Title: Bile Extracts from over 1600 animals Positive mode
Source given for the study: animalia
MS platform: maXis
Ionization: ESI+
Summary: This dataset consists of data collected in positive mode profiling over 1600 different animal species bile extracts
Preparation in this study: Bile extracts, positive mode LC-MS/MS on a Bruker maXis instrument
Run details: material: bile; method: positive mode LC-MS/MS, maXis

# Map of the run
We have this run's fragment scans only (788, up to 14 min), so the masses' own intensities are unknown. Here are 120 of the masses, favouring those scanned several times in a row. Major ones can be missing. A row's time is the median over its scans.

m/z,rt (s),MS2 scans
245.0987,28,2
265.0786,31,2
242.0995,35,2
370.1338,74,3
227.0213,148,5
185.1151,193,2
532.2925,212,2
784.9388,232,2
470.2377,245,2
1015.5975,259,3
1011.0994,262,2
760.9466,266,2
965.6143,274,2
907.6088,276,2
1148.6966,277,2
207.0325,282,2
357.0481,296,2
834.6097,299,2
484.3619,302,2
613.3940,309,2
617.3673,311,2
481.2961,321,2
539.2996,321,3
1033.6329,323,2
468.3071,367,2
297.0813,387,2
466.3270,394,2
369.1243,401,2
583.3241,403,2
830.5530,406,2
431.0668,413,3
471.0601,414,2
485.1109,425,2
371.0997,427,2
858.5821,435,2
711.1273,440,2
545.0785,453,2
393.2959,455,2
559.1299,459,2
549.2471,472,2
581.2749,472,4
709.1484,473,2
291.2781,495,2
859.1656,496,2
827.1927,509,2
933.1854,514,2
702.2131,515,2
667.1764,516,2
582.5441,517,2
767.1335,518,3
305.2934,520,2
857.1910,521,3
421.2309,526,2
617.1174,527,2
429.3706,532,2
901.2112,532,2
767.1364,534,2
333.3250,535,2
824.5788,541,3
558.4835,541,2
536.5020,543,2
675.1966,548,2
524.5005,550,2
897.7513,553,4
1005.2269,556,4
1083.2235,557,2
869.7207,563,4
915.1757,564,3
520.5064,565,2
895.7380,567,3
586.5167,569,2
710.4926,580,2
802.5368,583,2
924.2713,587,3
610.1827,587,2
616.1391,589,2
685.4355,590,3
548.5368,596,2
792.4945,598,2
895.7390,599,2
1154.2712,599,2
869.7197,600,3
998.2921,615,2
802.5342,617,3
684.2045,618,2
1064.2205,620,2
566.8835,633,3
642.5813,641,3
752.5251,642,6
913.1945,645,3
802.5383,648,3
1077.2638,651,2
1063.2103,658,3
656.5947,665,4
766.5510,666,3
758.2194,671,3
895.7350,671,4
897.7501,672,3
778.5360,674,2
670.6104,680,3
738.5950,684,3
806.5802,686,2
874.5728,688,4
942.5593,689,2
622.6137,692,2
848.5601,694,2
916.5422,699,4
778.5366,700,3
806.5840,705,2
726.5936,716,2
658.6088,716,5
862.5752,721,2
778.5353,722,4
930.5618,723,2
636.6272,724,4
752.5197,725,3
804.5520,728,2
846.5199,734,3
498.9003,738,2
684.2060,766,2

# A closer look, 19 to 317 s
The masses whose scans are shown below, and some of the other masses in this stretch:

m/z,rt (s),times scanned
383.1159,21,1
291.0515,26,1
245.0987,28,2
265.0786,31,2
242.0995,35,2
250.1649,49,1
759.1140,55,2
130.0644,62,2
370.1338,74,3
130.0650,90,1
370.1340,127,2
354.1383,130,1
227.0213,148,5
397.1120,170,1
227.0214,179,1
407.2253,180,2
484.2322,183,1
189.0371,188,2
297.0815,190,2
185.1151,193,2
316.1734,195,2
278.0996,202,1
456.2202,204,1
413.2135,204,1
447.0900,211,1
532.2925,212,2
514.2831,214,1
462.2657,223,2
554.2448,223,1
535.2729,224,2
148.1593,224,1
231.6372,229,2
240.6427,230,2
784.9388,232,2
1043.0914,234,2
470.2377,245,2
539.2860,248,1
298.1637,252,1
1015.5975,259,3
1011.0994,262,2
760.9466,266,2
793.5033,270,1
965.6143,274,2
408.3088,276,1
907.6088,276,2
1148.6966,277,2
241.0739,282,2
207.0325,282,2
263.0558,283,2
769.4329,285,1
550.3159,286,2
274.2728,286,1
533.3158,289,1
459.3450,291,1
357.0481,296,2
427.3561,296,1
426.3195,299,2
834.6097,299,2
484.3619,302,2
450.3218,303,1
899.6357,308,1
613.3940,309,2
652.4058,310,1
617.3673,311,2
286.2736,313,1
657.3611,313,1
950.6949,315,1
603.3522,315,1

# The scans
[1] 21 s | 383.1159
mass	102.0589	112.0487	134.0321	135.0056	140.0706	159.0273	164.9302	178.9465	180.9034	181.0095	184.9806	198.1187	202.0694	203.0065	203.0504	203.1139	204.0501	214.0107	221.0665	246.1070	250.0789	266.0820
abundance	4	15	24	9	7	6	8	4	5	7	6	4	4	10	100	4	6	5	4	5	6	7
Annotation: Ion formula probably C12H24NaO12+. This ion alone may not settle the call.
Peaks: 221.0665 = C8H13O7+ | 203.0504 = C6H12NaO6+

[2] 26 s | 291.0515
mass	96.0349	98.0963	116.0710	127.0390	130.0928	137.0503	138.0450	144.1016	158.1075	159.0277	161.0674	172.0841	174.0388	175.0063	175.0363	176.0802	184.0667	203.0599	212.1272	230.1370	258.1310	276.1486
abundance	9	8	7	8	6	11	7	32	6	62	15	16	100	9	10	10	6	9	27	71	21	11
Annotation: Small ions: 116.0710 C5H10NO2+. No formula scored well. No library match.

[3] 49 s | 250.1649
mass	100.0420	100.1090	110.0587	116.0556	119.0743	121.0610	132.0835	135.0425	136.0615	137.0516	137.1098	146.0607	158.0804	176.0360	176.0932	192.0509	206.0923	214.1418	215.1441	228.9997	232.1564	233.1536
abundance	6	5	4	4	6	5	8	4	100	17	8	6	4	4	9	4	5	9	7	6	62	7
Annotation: No formula scored well. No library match.

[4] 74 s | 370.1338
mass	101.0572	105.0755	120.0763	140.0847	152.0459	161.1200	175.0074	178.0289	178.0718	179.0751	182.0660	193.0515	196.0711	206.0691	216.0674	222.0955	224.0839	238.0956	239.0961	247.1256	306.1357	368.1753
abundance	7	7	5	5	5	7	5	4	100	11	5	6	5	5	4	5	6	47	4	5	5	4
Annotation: Ion C14H20N5O7+, likely [M+H]+ of C14H19N5O7; structure open.
Peaks: 206.0691 = C13H8N3+ | 196.0711 = C8H10N3O3+ | 152.0459 = C6H6N3O2+ | 120.0763 = C3H10N3O2+

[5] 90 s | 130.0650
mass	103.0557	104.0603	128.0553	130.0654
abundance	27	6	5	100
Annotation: Ion formula probably C9H8N+. A better scan would help confirm this.

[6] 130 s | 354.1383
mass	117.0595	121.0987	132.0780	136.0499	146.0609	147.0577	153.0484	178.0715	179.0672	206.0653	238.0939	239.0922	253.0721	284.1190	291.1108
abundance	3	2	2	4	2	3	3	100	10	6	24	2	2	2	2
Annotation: Ion C14H20N5O6+, likely [M+H]+ of C14H19N5O6; structure open.
Ranked candidates for C14H19N5O6 [M+H]+: COC(=O)C(C)Nc1nc2c(ncn2C2CC(O)C(CO)O2)c(=O)[nH]1 (in silico) (0.14) | not listed (0.86)
Peaks: 238.0939 = C9H12N5O3+ | 179.0672 = C5H11N2O5+ | 136.0499 = C6H6N3O+

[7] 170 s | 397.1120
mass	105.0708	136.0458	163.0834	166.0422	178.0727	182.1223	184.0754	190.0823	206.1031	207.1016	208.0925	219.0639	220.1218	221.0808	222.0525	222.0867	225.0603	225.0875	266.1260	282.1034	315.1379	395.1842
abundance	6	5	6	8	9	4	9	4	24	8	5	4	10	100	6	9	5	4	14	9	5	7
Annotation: Tentative formulas, best first: C20H18FN4O2S+, score 0.89. If right, neutral C20H17FN4O2S, [M+H]+. If C20H18FN4O2S+: peaks explained: 266.1260 C16H16N3O+, 225.0603 C9H10FN4S+, 219.0639 C13H12FS+, 166.0422 C7H8N3S+. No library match.

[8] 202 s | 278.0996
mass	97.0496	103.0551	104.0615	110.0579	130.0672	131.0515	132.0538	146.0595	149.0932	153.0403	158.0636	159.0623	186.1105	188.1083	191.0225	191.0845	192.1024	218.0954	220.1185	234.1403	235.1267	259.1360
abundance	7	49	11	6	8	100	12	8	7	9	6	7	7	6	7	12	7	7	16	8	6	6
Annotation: Ion formula probably C14H16NO5+. A better scan would help confirm this. Some main peaks are unassigned, so the spectrum may be mixed.

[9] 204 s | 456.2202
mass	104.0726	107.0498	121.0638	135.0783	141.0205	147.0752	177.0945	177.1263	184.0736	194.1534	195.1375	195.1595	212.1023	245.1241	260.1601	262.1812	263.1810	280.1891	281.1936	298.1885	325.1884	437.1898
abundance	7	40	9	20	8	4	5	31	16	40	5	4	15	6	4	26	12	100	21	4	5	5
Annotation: Ion C22H34NO9+, likely [M+H]+ of C22H33NO9; structure open.
Peaks: 280.1891 = C16H26NO3+ | 263.1810 = C20H23+ | 262.1812 = C16H24NO2+ | 195.1375 = C12H19O2+ | 194.1534 = C12H20NO+ | 177.1263 = C12H17O+ | 121.0638 = C8H9O+ | 107.0498 = C7H7O+

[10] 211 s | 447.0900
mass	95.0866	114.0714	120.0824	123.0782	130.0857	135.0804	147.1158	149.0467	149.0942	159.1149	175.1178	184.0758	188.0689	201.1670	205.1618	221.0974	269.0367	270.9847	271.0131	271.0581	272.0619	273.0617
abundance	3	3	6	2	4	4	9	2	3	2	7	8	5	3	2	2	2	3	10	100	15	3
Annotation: Ion C21H19O11+, likely [M+H]+ of C21H18O11; structure open. Class: Flavonoids.
Peaks: 271.0581 = C15H11O5+

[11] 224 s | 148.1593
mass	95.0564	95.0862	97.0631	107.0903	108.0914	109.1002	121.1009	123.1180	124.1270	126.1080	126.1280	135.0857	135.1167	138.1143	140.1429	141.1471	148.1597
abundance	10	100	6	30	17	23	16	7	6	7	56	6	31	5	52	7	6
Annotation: No formula scored well. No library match.

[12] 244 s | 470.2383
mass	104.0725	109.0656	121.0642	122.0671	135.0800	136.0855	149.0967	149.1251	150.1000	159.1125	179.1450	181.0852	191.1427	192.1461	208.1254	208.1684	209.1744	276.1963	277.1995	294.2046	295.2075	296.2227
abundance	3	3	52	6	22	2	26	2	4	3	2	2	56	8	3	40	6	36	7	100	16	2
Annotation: Ion C23H36NO9+, likely [M+H]+ of C23H35NO9; structure open.
Peaks: 294.2046 = C17H28NO3+ | 276.1963 = C17H26NO2+ | 208.1684 = C13H22NO+ | 191.1427 = C13H19O+ | 149.0967 = C10H13O+ | 135.0800 = C9H11O+ | 121.0642 = C8H9O+

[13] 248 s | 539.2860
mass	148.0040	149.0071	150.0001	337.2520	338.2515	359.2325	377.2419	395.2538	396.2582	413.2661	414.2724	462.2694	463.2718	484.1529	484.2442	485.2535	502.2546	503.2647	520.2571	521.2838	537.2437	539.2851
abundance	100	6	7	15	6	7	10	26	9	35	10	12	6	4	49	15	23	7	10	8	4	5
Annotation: Ion formula probably C26H45NNaO7S+. What was isolated is the M+1 isotope of that ion.

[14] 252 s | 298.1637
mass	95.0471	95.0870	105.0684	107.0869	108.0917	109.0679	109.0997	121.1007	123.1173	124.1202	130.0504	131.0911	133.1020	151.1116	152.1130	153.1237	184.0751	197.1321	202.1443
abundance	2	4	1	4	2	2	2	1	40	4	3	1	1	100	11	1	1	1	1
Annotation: Ion formula probably C15H24NO5+.
Peaks: 151.1116 = C10H15O+ | 123.1173 = C9H15+

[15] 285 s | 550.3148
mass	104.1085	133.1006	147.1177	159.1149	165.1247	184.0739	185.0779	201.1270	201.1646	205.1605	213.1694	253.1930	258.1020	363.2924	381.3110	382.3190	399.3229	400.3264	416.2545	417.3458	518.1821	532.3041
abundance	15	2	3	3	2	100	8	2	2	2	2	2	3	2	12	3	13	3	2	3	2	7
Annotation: Composition C26H49NO9P+; not identified further. A better scan would help confirm this.
Peaks: 532.3041 = C26H47NO8P+ loss of H2O | 381.3110 = C20H46O4P+

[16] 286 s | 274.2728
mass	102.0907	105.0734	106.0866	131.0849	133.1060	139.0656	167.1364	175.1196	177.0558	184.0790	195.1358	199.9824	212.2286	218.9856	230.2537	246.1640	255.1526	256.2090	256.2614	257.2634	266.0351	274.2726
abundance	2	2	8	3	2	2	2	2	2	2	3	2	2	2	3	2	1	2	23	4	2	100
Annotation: Composition C16H36NO2+; not identified further.
Ranked candidates: Palmitic acid, CCCCCCCCCCCCCCCC(=O)O as [M+NH4]+ (0.23) | Lauryldiethanolamine, CCCCCCCCCCCCN(CCO)CCO as [M+H]+ (0.03) | not listed (0.74)
Peaks: 274.2726 = C16H36NO2+ (precursor) | 256.2614 = C16H34NO+ loss of H2O | 106.0866 = C4H12NO2+ | 102.0907 = C5H12NO+

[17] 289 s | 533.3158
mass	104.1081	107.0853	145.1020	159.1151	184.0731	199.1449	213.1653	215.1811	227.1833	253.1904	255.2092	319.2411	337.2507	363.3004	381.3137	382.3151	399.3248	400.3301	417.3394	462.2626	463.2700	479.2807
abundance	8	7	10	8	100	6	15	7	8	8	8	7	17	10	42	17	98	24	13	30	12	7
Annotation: Formula only (level 4): C27H48O8S, [M+H]+.
Peaks: 479.2807 = C27H43O5S+ loss of 3 H2O | 463.2700 = C23H43O7S+ loss of C4H6O | 417.3394 = C24H49O3S+ | 399.3248 = C24H47O2S+ | 337.2507 = C24H33O+ | 319.2411 = C24H31+ | 255.2092 = C19H27+ | 227.1833 = C14H27S+ | 215.1811 = C13H27S+ | 213.1653 = C13H25S+ | 159.1151 = C12H15+ | 145.1020 = C11H13+ | 107.0853 = C8H11+

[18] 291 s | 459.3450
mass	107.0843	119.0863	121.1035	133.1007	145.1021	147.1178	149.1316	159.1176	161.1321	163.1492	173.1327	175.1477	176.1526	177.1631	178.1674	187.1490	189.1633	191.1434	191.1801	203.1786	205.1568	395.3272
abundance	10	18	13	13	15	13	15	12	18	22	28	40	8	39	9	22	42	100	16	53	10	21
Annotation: Ion C29H47O4+, likely [M+H]+ of C29H46O4; structure open.
Peaks: 395.3272 = C28H43O+ loss of CH2O2 + H2O | 205.1568 = C14H21O+ | 203.1786 = C15H23+ | 191.1801 = C14H23+ | 191.1434 = C13H19O+ | 189.1633 = C14H21+ | 187.1490 = C14H19+ | 177.1631 = C13H21+ | 175.1477 = C13H19+ | 173.1327 = C13H17+ | 161.1321 = C12H17+ | 159.1176 = C12H15+ | 149.1316 = C11H17+ | 147.1178 = C11H15+ | 145.1021 = C11H13+ | 133.1007 = C10H13+ | 119.0863 = C9H11+ | 107.0843 = C8H11+

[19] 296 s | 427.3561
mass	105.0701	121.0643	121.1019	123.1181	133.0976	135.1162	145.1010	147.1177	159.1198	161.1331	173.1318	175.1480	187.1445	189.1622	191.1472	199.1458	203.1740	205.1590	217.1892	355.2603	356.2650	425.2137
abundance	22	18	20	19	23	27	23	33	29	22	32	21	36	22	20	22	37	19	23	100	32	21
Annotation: Composition C29H47O2+; not identified further.
Peaks: 355.2603 = C24H35O2+ loss of C5H12 | 205.1590 = C14H21O+ | 189.1622 = C14H21+ | 175.1480 = C13H19+ | 173.1318 = C13H17+ | 161.1331 = C12H17+ | 147.1177 = C11H15+ | 145.1010 = C11H13+ | 135.1162 = C10H15+ | 121.1019 = C9H13+ | 121.0643 = C8H9O+ | 105.0701 = C8H9+

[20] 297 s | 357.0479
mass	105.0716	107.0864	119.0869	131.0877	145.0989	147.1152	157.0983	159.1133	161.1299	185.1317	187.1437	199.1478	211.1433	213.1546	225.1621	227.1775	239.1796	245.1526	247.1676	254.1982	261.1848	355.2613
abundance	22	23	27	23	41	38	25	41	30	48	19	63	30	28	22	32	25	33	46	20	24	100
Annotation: Small ions: 107.0864 C8H11+. No formula scored well. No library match.

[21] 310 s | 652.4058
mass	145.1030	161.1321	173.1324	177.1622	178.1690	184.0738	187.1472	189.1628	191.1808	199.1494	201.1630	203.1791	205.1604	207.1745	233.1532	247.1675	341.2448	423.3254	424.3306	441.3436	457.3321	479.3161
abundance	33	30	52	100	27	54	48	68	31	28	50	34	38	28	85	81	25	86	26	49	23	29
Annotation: Small ions: 173.1324 C13H17+, 161.1321 C12H17+. No formula scored well. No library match.

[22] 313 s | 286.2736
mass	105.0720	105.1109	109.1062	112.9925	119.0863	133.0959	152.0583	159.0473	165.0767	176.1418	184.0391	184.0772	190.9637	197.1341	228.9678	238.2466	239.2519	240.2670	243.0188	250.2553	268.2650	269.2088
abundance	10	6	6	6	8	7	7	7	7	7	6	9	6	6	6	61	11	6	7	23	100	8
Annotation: Ion C17H36NO2+, likely [M+H]+ of C17H35NO2; structure open.
Peaks: 268.2650 = C17H34NO+ loss of H2O | 240.2670 = C16H34N+ loss of CH2O2 | 119.0863 = C9H11+

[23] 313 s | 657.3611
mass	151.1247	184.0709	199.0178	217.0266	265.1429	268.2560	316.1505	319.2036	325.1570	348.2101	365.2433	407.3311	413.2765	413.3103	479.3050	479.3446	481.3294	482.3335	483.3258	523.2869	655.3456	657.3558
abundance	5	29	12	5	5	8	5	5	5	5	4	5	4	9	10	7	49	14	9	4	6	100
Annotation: Losses from the precursor: C6H8O6 to 481.3294. No formula scored well. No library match.

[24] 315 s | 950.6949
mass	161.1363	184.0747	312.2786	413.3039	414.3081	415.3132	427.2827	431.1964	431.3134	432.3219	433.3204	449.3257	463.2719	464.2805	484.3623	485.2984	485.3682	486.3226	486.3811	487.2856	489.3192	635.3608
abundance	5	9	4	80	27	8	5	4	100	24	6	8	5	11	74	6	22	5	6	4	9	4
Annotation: Ion formula probably C54H96NO12+. This ion alone may not settle the call.
Peaks: 489.3192 = C29H45O6+ | 486.3811 = C27H52NO6+ | 484.3623 = C27H50NO6+ | 449.3257 = C27H45O5+ | 431.3134 = C27H43O4+ | 427.2827 = C27H39O4+ | 413.3039 = C27H41O3+ | 184.0747 = C12H10NO+

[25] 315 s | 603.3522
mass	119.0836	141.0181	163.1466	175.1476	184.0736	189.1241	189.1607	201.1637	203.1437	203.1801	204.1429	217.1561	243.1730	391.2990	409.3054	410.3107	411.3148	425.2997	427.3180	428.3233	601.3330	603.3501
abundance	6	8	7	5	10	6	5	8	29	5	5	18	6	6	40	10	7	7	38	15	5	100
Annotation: Losses from the precursor: C6H8O6 to 427.3180. No formula scored well. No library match.

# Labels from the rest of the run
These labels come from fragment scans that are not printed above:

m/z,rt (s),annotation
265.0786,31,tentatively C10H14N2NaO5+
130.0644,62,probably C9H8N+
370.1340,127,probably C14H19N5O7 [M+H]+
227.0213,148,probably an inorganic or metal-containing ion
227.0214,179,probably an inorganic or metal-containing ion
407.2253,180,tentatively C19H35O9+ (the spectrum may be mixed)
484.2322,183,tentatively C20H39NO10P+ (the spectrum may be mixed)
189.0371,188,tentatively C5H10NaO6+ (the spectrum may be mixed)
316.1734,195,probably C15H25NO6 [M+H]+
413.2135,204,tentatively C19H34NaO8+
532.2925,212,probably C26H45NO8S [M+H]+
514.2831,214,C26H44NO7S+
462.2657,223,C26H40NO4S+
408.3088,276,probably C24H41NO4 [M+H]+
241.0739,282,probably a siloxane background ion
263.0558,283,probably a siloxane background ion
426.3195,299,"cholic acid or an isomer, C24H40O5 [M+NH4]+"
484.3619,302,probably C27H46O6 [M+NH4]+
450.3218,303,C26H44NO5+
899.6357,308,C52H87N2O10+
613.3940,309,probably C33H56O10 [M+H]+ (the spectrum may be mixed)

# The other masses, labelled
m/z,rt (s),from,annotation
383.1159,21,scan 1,tentatively C12H24NaO12+
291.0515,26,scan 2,unknown
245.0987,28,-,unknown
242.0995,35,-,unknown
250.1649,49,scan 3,unknown
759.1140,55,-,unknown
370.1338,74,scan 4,probably C14H19N5O7 [M+H]+
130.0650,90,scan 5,tentatively C9H8N+
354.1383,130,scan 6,probably C14H19N5O6 [M+H]+
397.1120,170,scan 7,unknown
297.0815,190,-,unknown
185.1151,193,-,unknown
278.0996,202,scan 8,tentatively C14H16NO5+ (the spectrum may be mixed)
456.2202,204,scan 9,probably C22H33NO9 [M+H]+
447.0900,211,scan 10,probably C21H18O11 [M+H]+
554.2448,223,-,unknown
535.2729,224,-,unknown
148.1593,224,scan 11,unknown
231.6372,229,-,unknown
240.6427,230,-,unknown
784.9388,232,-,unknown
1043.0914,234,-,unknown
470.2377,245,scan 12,probably C23H35NO9 [M+H]+
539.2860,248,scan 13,perhaps an isotope peak of C26H45NNaO7S+
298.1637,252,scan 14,tentatively C15H24NO5+
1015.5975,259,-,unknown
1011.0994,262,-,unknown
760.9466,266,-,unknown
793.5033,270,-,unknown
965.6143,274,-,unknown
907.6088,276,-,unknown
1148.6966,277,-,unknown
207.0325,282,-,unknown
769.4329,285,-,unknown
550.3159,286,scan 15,probably C26H49NO9P+
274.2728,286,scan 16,C16H36NO2+
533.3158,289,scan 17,probably C27H48O8S [M+H]+
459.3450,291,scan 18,probably C29H46O4 [M+H]+
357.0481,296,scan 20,unknown
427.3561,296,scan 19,C29H47O2+
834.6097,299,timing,probably [2M+NH4]+ of the molecule that gives 426.3195 (cholic acid or an isomer)
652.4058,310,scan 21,unknown
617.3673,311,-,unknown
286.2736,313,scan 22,probably C17H35NO2 [M+H]+
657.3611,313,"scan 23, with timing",probably [M+2Na-H]+ of the molecule that gives 613.3940 (C33H56O10)
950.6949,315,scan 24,tentatively C54H96NO12+
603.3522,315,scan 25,unknown

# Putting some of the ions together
- At 299 s, 2 masses probably come from one molecule, cholic acid or an isomer (C24H40O5): 426.3195 [M+NH4]+ and 834.6097 [2M+NH4]+.
- At 309 s, 2 masses probably come from one molecule, C33H56O10: 613.3940 [M+H]+ and 657.3611 [M+2Na-H]+.